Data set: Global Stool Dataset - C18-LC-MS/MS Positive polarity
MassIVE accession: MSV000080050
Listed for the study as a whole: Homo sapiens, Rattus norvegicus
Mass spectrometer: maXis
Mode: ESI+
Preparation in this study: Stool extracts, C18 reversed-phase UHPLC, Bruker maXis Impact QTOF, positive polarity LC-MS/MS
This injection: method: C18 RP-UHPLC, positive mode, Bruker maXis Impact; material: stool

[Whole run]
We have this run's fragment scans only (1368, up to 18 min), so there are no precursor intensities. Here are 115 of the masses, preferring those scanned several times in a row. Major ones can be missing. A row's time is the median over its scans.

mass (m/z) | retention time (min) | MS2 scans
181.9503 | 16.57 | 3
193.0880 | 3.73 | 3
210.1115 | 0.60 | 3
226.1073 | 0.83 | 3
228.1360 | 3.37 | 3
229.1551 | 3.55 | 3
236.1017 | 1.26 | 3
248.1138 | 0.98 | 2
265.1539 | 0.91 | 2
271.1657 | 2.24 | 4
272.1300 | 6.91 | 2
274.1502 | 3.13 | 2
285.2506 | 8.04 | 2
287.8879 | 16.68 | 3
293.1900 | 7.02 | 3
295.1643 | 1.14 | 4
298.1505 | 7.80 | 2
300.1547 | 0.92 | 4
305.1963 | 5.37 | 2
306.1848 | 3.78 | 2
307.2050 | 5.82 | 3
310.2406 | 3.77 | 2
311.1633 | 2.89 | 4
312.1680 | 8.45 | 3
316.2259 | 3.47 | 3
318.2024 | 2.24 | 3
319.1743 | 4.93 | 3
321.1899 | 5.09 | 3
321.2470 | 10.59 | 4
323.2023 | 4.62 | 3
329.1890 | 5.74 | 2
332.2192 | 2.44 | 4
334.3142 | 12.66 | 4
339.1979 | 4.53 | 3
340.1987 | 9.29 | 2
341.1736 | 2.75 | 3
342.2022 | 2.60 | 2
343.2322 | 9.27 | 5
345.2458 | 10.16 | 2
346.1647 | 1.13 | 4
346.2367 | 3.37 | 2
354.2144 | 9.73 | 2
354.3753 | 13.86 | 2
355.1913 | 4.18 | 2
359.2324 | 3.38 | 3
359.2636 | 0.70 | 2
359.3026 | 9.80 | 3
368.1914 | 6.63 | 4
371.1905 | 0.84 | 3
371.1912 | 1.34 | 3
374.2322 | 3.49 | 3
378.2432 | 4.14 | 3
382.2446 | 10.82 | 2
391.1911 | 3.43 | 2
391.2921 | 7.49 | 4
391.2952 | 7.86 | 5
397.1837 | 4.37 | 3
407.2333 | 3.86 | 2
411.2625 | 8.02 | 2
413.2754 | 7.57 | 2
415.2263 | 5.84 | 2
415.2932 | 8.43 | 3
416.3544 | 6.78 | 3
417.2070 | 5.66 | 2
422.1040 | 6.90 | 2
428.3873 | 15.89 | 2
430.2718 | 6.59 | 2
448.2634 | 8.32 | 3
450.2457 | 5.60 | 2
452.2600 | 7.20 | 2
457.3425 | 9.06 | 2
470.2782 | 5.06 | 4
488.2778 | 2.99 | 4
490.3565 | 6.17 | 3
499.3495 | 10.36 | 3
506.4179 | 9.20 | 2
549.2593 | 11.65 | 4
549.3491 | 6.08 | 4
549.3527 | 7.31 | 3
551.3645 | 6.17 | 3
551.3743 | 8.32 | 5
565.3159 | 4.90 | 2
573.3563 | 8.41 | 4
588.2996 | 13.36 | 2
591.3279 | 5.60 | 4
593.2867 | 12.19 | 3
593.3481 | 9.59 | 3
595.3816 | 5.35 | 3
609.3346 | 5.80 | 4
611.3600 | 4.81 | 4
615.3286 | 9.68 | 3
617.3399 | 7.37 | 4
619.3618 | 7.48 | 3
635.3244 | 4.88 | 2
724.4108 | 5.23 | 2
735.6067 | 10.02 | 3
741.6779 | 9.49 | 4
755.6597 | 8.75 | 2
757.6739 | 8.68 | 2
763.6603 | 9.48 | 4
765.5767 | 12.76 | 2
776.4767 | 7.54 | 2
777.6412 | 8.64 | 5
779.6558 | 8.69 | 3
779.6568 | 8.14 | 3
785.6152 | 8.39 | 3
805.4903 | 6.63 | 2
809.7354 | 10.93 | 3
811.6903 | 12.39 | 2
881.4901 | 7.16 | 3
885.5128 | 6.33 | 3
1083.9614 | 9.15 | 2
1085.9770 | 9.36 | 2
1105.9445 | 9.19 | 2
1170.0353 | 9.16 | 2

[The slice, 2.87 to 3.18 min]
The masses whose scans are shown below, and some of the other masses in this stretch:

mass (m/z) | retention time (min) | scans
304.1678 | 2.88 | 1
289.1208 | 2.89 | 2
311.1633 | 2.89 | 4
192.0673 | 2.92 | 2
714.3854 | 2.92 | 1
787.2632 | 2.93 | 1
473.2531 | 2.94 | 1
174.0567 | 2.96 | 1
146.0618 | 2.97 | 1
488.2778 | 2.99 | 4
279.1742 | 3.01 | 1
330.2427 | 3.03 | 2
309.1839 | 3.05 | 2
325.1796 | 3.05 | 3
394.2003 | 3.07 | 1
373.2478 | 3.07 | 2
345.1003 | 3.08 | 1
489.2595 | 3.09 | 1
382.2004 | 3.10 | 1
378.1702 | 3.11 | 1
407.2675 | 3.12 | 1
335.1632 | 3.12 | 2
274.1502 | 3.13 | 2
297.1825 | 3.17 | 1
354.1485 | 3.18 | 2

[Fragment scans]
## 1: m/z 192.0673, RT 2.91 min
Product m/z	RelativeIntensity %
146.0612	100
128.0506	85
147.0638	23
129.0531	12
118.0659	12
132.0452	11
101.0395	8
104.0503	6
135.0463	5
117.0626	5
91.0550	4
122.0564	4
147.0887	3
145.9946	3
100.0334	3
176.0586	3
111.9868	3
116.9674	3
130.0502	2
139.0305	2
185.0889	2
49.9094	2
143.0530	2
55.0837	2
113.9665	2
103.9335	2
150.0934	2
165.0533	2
Precursor loses CH2O2 to 146.0612, C2H4O2 to 132.0452, CH2O2 + H2O to 128.0506, C2H2O3 to 118.0659. Small ions: 118.0659 C8H8N+, 104.0503 C7H6N+, 101.0395 C8H5+. No formula scored well. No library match.

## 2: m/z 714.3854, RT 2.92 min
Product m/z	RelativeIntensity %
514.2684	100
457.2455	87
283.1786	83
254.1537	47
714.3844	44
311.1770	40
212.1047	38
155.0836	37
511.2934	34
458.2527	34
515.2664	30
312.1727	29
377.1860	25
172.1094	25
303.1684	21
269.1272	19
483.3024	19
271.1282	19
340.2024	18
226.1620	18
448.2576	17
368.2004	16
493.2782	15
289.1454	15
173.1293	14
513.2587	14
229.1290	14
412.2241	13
C30H52N9O11+; most likely C30H51N9O11 as [M+H]+. No structure assigned. Likely class: Polypeptides.
Assigned peaks: 173.1293 C8H17N2O2+; 229.1290 C9H17N4O3+; 254.1537 C17H20NO+; 283.1786 C18H23N2O+; 714.3844 C30H52N9O11+ precursor

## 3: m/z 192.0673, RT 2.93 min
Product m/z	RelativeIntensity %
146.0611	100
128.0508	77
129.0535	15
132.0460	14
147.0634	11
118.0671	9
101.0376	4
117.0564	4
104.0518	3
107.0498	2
Precursor loses CH2O2 to 146.0611, C2H4O2 to 132.0460, CH2O2 + H2O to 128.0508. No formula scored well. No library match.

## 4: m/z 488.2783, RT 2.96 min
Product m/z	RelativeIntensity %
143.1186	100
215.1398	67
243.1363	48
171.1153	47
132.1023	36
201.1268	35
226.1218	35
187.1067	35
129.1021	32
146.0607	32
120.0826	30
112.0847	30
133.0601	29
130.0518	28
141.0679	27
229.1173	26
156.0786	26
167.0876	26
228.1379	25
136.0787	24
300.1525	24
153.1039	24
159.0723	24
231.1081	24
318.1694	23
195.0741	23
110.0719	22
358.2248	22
Small ions: 143.1186 C7H15N2O+. Tentative formulas, best first: C23H42N3O6S+ 0.15. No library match.

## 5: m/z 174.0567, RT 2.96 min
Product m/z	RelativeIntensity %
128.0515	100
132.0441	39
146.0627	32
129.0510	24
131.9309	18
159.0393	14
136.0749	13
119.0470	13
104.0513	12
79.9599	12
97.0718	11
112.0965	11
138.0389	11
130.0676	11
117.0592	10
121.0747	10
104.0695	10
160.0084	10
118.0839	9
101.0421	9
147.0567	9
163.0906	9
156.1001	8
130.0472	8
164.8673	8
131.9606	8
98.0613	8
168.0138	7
Precursor loses CO to 146.0627, CO2 to 130.0676, CH2O2 to 128.0515. No formula scored well. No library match.

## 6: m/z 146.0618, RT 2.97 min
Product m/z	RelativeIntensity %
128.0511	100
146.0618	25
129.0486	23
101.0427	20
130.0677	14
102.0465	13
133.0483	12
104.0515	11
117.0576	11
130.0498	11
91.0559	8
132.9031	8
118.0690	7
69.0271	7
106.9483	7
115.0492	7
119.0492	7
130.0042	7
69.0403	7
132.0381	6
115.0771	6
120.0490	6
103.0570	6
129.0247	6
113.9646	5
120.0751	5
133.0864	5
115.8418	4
Precursor loses H2O to 128.0511, C2H2O to 104.0515. No formula scored well. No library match.

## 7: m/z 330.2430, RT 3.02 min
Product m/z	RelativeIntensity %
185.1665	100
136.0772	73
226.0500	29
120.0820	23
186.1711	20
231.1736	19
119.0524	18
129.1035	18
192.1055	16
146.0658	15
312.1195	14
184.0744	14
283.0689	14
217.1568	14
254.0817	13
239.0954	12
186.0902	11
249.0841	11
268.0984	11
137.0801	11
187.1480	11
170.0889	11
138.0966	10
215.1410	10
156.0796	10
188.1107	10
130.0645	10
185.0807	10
Best ion formula, uncertain: C21H32NO2+. Much of the strong signal is not assigned to this ion.

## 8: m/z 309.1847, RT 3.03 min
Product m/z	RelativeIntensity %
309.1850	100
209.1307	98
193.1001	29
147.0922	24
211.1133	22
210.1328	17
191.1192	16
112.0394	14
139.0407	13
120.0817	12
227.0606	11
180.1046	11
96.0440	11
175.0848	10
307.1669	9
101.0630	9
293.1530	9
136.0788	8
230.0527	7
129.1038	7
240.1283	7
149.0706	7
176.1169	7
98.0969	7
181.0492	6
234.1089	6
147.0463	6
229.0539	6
Small ions: 120.0817 C8H10N+, 98.0969 C6H12N+. Tentative formulas, best first: C13H29N2O4S+ 0.09. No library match.

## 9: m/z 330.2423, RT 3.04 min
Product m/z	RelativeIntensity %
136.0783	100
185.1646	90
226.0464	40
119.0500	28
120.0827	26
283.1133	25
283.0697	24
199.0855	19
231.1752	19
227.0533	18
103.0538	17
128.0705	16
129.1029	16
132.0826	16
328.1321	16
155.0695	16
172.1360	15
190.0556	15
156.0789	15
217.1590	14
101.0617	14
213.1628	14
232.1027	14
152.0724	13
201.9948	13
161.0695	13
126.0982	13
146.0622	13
Best ion formula, uncertain: C21H32NO2+. Much of the strong signal is not assigned to this ion.

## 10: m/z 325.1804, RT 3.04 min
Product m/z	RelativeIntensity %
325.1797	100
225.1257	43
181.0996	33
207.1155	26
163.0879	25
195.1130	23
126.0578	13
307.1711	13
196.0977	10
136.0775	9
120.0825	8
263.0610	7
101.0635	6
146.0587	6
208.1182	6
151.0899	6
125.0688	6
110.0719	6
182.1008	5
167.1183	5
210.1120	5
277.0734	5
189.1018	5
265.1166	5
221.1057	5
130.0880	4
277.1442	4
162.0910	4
Precursor loses H2O to 307.1711. Small ions: 167.1183 C9H15N2O+. No formula scored well. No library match.

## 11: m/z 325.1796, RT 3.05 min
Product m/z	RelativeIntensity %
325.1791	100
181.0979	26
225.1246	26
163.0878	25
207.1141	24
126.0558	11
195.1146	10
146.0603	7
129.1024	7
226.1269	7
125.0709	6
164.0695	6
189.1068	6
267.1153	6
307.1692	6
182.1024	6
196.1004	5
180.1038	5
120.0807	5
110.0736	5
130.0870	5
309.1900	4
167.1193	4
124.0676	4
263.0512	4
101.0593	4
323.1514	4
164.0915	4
Precursor loses H2O to 307.1692. Small ions: 130.0870 C6H12NO2+, 120.0807 C8H10N+. Often a marker: 120.0807 (phenylalanine immonium); isomers are possible. No formula scored well. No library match.

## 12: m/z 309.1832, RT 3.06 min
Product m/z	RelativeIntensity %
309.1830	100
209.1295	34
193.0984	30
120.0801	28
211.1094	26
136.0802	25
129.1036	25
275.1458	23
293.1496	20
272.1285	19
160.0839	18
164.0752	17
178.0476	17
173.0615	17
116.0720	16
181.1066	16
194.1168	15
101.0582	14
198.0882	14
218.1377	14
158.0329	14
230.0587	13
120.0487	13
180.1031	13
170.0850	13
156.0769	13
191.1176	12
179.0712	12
Best ion formula, uncertain: C16H25N2O4+. A better scan would help confirm this.

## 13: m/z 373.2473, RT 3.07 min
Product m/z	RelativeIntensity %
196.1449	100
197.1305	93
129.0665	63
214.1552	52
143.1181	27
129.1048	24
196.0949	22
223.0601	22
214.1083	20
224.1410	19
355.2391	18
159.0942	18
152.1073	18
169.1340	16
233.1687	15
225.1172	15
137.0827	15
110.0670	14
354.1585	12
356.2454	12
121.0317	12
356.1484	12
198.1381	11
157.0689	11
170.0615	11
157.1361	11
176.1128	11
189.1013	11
C17H33N4O5+; most likely C17H32N4O5 as [M+H]+. No structure assigned. A better scan would help confirm this.
Assigned peaks: 129.0665 C5H9N2O2+; 137.0827 C6H9N4+; 143.1181 C7H15N2O+; 152.1073 C9H14NO+; 169.1340 C9H17N2O+; 189.1013 C11H13N2O+; 196.1449 C10H18N3O+; 197.1305 C15H17+; 214.1083 C10H16NO4+; 214.1552 C10H20N3O2+; 225.1172 C6H17N4O5+

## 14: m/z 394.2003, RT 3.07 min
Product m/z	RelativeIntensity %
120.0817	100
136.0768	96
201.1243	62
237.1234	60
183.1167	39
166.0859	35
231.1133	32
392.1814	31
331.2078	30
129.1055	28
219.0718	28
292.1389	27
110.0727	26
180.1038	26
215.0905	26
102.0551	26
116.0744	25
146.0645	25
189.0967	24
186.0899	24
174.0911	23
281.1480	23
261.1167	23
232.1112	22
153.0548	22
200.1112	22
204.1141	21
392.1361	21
Small ions: 120.0817 C8H10N+, 102.0551 C4H8NO2+. Often a marker: 120.0817 (phenylalanine immonium); isomers are possible. No formula scored well. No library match.

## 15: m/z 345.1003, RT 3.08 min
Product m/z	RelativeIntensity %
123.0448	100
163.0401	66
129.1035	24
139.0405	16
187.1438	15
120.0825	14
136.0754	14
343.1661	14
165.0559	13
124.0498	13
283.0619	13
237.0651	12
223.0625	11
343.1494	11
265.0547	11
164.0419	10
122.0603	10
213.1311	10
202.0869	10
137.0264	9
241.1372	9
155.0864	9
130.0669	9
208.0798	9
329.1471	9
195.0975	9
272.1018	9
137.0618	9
Small ions: 155.0864 C12H11+, 123.0448 C7H7O2+. No formula scored well. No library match.

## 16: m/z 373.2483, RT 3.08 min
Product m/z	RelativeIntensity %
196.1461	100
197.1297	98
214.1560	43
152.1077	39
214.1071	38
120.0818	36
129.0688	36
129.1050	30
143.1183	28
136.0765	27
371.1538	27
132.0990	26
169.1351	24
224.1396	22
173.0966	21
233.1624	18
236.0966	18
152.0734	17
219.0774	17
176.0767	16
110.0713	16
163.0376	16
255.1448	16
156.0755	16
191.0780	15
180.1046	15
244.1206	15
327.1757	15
Small ions: 152.1077 C9H14NO+, 143.1183 C7H15N2O+, 136.0765 C8H10NO+. Often a marker: 136.0765 (tyrosine immonium); isomers are possible. No formula scored well. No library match.

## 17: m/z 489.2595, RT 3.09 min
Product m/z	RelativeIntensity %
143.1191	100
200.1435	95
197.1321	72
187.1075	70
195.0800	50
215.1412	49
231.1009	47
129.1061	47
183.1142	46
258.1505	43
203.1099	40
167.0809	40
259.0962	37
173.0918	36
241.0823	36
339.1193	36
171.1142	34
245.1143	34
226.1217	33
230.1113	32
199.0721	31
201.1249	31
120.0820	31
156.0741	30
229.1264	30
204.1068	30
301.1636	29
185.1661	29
No formula scored well. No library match.

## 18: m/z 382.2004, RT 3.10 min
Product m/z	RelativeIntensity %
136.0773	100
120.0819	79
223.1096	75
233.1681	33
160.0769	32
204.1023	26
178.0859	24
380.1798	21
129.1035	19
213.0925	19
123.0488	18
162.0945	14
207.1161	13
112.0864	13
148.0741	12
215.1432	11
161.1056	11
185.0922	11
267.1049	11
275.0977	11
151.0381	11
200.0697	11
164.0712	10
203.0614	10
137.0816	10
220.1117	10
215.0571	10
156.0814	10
Best ion formula, uncertain: C18H28N3O6+. A better scan would help confirm this.

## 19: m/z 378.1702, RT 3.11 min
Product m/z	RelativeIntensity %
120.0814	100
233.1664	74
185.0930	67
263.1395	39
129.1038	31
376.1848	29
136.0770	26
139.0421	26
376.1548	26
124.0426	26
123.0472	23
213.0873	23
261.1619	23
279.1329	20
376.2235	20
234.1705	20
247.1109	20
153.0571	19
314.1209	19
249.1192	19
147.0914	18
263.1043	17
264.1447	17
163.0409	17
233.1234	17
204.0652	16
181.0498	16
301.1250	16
Small ions: 120.0814 C8H10N+. Often a marker: 120.0814 (phenylalanine immonium); isomers are possible. No formula scored well. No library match.

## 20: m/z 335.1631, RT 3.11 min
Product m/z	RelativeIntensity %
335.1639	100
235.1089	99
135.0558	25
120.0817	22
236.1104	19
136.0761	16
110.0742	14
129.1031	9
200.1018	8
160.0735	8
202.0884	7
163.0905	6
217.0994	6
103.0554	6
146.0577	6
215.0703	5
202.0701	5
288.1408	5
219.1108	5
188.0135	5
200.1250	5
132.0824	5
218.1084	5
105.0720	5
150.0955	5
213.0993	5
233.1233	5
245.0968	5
Small ions: 136.0761 C8H10NO+, 129.1031 C6H13N2O+, 120.0817 C8H10N+. Often a marker: 136.0761 (tyrosine immonium), 120.0817 (phenylalanine immonium); isomers are possible. No formula scored well. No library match.

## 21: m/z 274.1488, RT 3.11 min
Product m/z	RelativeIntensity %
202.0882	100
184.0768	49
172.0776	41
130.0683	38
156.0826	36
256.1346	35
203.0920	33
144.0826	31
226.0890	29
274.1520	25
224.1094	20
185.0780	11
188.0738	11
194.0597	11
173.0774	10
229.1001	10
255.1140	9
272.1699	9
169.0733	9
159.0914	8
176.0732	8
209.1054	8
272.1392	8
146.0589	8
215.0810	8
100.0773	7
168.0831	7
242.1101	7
Reads as calcium adduct ion (CaC15H24NO+).

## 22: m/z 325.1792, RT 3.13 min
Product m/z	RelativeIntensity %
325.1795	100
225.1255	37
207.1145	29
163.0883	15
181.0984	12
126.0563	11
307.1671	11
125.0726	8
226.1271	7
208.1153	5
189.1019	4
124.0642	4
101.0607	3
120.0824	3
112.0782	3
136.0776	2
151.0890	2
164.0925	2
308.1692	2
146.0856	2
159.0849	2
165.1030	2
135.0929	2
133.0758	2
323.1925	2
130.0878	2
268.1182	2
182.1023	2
Precursor loses H2O to 307.1671. Small ions: 101.0607 C5H9O2+. Tentative formulas, best first: C13H29N2O5S+ 0.10. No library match.

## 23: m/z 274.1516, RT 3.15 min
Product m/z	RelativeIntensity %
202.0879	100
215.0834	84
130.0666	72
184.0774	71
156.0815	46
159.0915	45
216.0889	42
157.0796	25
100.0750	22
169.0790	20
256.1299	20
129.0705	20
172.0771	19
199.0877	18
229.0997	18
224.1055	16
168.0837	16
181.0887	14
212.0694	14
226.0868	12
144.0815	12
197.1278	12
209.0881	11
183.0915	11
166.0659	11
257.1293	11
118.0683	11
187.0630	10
No formula scored well. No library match.

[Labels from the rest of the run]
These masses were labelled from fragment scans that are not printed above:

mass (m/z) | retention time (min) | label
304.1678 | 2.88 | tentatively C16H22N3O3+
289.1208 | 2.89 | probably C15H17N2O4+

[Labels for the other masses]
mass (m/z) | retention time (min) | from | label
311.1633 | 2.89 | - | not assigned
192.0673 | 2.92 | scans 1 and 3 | not assigned
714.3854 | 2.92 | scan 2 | probably C30H51N9O11 [M+H]+
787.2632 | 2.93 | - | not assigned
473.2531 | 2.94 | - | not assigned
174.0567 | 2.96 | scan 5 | not assigned
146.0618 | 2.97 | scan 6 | not assigned
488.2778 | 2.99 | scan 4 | not assigned
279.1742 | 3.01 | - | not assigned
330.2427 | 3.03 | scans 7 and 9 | tentatively C21H32NO2+ (the spectrum may be mixed)
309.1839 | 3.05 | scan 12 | tentatively C16H25N2O4+
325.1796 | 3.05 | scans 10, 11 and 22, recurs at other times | not assigned (perhaps background, or a peak's tail)
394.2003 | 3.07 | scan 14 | not assigned
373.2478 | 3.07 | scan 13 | probably C17H32N4O5 [M+H]+
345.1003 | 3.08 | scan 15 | not assigned
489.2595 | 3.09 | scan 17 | not assigned
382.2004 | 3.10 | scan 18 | tentatively C18H28N3O6+
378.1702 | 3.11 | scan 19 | not assigned
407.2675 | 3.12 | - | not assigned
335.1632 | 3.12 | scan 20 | not assigned
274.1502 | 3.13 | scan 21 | probably a calcium adduct ion
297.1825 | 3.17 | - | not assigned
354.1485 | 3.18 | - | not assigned